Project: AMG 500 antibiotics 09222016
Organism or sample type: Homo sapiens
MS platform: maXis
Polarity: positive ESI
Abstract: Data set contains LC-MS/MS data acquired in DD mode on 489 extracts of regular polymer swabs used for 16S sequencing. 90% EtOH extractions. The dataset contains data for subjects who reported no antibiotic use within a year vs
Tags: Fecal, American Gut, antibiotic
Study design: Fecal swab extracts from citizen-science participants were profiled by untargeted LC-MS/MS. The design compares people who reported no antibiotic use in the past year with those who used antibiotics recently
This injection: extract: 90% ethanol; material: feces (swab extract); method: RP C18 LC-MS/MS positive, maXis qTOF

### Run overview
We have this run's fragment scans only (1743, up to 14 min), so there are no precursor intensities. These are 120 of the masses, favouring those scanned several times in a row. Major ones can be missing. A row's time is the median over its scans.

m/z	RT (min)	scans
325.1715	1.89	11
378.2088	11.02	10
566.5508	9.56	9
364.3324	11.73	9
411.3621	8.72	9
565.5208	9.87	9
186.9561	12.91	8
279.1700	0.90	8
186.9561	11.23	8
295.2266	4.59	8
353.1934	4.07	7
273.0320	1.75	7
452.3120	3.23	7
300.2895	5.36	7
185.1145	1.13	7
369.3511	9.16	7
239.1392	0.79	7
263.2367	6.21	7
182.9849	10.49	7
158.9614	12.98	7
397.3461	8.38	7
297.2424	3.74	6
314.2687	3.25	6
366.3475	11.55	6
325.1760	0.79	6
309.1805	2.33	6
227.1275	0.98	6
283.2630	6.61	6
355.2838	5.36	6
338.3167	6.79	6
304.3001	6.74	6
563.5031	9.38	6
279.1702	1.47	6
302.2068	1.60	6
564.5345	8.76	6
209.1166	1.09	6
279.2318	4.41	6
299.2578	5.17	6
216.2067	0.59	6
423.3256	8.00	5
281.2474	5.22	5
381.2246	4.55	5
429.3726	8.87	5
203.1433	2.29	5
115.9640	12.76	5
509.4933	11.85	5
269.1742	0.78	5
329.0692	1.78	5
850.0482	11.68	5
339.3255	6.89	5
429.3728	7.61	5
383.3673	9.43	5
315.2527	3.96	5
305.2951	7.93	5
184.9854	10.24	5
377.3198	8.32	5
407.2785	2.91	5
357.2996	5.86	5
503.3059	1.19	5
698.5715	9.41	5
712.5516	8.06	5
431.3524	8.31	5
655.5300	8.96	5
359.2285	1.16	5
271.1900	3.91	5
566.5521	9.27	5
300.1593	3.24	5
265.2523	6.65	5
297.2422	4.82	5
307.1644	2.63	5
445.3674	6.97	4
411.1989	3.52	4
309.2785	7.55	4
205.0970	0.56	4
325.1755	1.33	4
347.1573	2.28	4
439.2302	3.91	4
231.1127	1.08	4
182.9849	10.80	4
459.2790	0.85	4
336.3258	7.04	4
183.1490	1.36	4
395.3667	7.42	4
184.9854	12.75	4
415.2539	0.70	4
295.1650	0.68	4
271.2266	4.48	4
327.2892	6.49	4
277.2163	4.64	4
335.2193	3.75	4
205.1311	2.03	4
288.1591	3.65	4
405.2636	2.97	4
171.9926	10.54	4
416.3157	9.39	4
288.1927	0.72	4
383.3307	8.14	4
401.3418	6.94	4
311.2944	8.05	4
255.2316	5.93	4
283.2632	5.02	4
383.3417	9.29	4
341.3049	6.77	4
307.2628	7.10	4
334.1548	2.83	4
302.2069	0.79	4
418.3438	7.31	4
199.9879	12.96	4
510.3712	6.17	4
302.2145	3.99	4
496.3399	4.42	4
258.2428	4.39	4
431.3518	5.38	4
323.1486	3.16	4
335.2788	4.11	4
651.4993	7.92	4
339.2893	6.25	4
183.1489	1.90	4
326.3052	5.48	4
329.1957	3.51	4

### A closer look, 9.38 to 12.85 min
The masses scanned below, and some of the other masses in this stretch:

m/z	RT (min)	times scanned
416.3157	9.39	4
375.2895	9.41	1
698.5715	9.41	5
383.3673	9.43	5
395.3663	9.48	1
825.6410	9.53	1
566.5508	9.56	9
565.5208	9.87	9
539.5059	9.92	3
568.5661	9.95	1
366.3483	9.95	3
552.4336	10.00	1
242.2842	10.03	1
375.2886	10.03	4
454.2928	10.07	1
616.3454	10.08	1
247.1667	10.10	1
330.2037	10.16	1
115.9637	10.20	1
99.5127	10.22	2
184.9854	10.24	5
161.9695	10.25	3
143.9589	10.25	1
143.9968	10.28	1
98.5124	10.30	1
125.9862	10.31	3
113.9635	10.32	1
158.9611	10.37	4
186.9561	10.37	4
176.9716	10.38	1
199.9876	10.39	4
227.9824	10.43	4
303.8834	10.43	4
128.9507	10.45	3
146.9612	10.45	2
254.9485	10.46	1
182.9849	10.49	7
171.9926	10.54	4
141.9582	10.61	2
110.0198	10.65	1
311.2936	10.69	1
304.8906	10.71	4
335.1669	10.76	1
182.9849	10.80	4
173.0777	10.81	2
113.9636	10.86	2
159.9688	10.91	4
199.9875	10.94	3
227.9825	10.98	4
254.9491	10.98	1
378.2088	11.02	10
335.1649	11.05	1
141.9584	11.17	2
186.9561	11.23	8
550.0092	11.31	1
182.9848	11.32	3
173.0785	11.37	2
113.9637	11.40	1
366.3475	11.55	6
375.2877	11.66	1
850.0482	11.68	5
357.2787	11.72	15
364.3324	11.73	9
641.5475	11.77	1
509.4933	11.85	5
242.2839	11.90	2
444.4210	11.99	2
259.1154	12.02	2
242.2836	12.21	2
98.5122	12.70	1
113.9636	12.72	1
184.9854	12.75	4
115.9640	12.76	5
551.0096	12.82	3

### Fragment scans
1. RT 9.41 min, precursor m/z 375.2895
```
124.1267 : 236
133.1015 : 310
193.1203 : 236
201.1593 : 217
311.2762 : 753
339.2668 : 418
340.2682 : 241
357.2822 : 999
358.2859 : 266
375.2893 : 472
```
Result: Composition C24H39O3+; not identified further.

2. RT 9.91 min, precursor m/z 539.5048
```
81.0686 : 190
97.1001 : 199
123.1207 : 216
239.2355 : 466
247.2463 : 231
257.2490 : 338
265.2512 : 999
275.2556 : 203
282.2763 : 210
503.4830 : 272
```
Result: Best ion formula, uncertain: C34H67O4+. A better scan would help confirm this.

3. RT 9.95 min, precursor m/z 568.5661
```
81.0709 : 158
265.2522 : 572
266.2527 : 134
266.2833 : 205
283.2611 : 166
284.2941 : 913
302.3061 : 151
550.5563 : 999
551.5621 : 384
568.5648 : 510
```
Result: Probably Cer 36:0;O2, C36H73NO3, as [M+H]+.
Assigned peaks: 568.5648: C36H74NO3+ precursor; 550.5563: C36H72NO2+ (loss of H2O); 302.3061: C18H40NO2+; 284.2941: C18H38NO+; 266.2833: C18H36N+; 265.2522: C18H33O+

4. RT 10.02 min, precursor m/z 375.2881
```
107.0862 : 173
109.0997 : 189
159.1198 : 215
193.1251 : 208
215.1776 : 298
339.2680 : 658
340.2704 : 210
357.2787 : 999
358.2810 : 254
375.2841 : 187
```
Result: Composition C24H39O3+; not identified further.

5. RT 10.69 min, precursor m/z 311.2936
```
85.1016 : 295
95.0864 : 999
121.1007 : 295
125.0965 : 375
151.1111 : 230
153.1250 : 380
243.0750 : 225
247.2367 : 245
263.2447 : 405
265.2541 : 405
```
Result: Best ion formula, uncertain: C20H39O2+. This spectrum alone may not be enough to confirm it. Much of the strong signal is not assigned to this ion.

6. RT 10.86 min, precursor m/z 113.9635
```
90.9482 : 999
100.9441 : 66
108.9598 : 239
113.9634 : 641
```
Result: Likely iron adduct ion: FeC2H4NO+.

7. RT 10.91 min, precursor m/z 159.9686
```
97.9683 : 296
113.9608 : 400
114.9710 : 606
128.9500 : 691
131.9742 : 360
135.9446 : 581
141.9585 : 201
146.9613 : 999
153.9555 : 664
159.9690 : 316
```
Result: Reads as inorganic or metal-containing ion.

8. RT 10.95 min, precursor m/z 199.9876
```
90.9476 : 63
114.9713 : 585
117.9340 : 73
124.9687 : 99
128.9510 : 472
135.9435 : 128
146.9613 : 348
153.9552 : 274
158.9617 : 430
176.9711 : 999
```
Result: Reads as inorganic or metal-containing ion.

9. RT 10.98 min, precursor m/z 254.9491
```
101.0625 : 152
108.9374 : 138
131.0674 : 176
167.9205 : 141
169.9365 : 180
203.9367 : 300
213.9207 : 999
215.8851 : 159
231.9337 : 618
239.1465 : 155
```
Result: Best ion formula, uncertain: C7H6Cl3N2O2+. A better scan would help confirm this. Much of the strong signal is not assigned to this ion.

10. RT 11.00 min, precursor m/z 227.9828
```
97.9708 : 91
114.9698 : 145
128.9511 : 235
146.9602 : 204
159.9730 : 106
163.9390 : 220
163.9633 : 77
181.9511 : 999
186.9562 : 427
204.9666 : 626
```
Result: Reads as inorganic or metal-containing ion.

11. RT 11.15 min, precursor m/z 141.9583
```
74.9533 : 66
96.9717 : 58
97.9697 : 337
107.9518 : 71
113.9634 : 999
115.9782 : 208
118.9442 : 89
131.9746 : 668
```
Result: Reads as inorganic or metal-containing ion.

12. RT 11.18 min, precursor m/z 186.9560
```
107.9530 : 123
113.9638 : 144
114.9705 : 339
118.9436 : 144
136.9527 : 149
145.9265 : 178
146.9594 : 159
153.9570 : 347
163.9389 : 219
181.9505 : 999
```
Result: Reads as inorganic or metal-containing ion.

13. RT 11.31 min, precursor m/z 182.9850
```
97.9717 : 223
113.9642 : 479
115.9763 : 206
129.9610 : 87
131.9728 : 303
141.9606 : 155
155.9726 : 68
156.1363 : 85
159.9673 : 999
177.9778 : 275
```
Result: Reads as inorganic or metal-containing ion.

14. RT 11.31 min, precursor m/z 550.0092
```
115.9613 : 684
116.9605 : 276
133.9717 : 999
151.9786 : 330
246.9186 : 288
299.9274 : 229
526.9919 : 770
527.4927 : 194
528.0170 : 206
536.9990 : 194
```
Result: Reads as inorganic or metal-containing ion. A better scan would help confirm this.

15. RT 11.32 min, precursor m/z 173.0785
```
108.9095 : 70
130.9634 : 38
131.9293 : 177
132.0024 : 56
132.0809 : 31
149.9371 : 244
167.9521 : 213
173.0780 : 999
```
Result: Best ion formula, uncertain: C6H14NaO4+. A better scan would help confirm this.

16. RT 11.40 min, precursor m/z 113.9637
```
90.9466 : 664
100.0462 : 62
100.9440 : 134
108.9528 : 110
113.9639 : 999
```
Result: Likely iron adduct ion: FeC2H4NO+. A better scan would help confirm this.

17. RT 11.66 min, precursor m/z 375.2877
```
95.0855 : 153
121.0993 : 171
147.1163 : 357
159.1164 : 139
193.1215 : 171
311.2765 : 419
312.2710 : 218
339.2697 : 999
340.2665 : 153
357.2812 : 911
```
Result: Low-mass fragments fit 159.1164 C12H15+, 147.1163 C11H15+, 95.0855 C7H11+. Formula: undetermined. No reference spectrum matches.

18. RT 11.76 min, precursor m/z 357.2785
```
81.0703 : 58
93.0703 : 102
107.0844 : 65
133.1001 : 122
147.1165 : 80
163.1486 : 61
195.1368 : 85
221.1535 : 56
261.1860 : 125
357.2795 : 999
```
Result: Composition C24H37O2+; not identified further.

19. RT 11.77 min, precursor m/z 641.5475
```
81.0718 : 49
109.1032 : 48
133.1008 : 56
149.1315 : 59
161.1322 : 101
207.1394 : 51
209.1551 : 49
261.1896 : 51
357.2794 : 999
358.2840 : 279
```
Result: Low-mass fragments fit 161.1322 C12H17+, 133.1008 C10H13+. Formula: undetermined. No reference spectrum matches.

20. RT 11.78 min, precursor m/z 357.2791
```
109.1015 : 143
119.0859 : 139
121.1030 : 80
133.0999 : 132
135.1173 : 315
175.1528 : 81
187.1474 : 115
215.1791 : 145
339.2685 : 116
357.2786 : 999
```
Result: Composition C24H37O2+; not identified further.

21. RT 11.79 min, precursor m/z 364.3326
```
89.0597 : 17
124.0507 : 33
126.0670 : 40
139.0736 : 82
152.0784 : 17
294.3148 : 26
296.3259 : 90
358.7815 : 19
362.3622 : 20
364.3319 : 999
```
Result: Low-mass fragments fit 124.0507 C5H6N3O+, 89.0597 C4H9O2+. Commonly read as 89.0597 (polyethylene glycol unit), though other structures fit. Formula: undetermined. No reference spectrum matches.

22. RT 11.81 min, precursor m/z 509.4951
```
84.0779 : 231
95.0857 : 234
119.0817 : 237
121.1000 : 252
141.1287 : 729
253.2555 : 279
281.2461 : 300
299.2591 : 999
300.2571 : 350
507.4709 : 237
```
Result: Low-mass fragments fit 119.0817 C4H11N2O2+, 95.0857 C7H11+. Formula: undetermined. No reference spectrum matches.

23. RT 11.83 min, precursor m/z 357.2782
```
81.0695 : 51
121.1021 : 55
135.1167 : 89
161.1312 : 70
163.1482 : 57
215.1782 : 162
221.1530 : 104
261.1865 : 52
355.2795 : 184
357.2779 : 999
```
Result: Low-mass fragments fit 163.1482 C12H19+, 135.1167 C10H15+, 81.0695 C6H9+. Formula: undetermined. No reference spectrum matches.

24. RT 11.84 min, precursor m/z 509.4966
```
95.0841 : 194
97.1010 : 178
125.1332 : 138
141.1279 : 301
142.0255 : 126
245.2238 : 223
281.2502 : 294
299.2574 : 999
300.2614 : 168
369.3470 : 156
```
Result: Low-mass fragments fit 141.1279 C9H17O+, 97.1010 C7H13+. Formula: undetermined. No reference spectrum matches.

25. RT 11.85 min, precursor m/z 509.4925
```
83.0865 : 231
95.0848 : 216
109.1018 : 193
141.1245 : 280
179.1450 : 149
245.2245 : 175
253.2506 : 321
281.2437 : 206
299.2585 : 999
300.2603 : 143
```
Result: Best ion formula, uncertain: C33H65O3+.

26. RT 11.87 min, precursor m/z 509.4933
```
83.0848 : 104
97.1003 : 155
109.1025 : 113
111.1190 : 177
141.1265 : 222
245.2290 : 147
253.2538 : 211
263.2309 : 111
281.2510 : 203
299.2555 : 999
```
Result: Formula: undetermined. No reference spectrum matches.

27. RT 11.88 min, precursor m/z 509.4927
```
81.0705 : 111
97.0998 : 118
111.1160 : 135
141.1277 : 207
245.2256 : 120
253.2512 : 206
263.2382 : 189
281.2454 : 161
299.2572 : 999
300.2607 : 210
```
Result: Low-mass fragments fit 141.1277 C9H17O+. Tentative formulas, best first: C33H65O3+, score 0.43. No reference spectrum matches.

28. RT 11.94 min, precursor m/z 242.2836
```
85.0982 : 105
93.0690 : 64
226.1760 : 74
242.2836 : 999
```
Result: Composition C16H36N+; not identified further. A better scan would help confirm this.

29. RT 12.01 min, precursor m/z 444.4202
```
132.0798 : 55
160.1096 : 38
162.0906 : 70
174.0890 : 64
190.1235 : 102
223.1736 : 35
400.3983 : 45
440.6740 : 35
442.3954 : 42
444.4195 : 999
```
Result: Best ion formula, uncertain: C30H54NO+.

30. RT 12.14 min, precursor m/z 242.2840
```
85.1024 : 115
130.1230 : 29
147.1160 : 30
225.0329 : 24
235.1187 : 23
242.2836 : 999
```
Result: Composition C16H36N+; not identified further.

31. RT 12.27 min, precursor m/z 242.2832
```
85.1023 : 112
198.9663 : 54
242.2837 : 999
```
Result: Composition C16H36N+; not identified further. A better scan would help confirm this.

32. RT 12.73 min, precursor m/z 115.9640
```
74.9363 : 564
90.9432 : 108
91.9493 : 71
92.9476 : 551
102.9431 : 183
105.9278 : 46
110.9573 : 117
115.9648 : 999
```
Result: Reads as inorganic or metal-containing ion.

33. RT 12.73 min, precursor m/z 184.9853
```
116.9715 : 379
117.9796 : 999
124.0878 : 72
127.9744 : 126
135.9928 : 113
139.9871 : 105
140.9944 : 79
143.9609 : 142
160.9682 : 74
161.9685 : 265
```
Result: Reads as inorganic or metal-containing ion.

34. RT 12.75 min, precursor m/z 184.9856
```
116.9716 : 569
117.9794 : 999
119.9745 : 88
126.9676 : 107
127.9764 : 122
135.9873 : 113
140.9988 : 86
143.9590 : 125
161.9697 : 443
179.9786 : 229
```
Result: Reads as inorganic or metal-containing ion.

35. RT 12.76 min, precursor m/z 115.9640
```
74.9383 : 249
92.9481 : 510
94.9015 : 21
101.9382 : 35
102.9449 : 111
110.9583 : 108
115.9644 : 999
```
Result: Reads as inorganic or metal-containing ion.

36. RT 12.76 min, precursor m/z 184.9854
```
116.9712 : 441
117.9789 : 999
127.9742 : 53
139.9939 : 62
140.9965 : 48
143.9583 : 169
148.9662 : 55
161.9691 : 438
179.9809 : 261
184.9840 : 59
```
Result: Reads as inorganic or metal-containing ion.

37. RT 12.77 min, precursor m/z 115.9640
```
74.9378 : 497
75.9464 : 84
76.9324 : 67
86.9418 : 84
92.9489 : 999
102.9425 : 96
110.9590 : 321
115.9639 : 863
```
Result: Reads as inorganic or metal-containing ion.

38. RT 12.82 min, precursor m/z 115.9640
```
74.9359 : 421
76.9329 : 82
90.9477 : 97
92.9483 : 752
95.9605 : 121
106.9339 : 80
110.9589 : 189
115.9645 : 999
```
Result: Reads as inorganic or metal-containing ion.

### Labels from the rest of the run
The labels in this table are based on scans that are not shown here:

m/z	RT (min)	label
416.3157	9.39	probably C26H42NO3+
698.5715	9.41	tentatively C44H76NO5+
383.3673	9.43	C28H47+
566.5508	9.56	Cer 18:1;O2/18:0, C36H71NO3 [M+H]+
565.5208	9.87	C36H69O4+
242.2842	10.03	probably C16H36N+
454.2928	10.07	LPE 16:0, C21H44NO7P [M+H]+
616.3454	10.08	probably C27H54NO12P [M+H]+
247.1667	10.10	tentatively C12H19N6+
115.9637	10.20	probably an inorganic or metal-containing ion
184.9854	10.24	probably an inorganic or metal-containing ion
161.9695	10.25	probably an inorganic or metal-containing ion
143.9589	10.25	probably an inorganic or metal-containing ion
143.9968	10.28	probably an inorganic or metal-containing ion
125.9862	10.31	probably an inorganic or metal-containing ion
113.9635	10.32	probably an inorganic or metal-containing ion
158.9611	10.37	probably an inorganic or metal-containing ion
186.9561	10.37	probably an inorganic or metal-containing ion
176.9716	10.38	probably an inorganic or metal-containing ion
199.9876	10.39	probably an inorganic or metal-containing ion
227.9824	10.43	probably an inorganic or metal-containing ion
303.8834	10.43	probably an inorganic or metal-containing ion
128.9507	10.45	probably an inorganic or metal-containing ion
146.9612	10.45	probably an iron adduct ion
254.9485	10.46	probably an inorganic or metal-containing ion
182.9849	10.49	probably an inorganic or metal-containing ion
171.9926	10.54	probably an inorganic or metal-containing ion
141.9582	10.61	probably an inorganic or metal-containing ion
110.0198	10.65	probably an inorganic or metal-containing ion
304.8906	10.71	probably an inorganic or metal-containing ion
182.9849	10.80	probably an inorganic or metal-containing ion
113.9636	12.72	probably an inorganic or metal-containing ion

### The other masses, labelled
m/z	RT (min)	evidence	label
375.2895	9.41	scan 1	probably C24H39O3+
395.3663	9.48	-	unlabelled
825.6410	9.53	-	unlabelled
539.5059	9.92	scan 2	tentatively C34H67O4+
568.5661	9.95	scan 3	likely Cer 36:0;O2, C36H73NO3 [M+H]+
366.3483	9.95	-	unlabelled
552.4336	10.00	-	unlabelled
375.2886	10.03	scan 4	probably C24H39O3+
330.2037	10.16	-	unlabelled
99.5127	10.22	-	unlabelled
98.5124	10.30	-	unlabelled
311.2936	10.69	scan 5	tentatively C20H39O2+ (the spectrum may be mixed)
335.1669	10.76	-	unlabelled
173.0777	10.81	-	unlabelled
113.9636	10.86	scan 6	probably an iron adduct ion
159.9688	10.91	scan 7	probably an inorganic or metal-containing ion
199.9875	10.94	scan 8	probably an inorganic or metal-containing ion
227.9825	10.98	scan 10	probably an inorganic or metal-containing ion
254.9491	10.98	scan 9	tentatively C7H6Cl3N2O2+ (the spectrum may be mixed)
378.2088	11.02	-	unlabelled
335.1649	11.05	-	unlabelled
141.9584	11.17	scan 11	probably an inorganic or metal-containing ion
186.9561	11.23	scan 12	probably an inorganic or metal-containing ion
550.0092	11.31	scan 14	probably an inorganic or metal-containing ion
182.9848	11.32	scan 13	probably an inorganic or metal-containing ion
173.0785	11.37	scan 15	tentatively C6H14NaO4+
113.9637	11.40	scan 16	probably an iron adduct ion
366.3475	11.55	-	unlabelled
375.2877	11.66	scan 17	unlabelled
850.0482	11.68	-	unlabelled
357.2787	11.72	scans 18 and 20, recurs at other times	probably C24H37O2+ (perhaps background, or a peak's tail)
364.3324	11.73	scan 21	unlabelled
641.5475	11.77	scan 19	unlabelled
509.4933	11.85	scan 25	tentatively C33H65O3+
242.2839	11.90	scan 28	probably C16H36N+
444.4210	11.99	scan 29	tentatively C30H54NO+
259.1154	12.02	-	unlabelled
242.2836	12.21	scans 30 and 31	probably C16H36N+
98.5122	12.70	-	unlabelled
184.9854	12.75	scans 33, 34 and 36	probably an inorganic or metal-containing ion
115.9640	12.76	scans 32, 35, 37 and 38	probably an inorganic or metal-containing ion
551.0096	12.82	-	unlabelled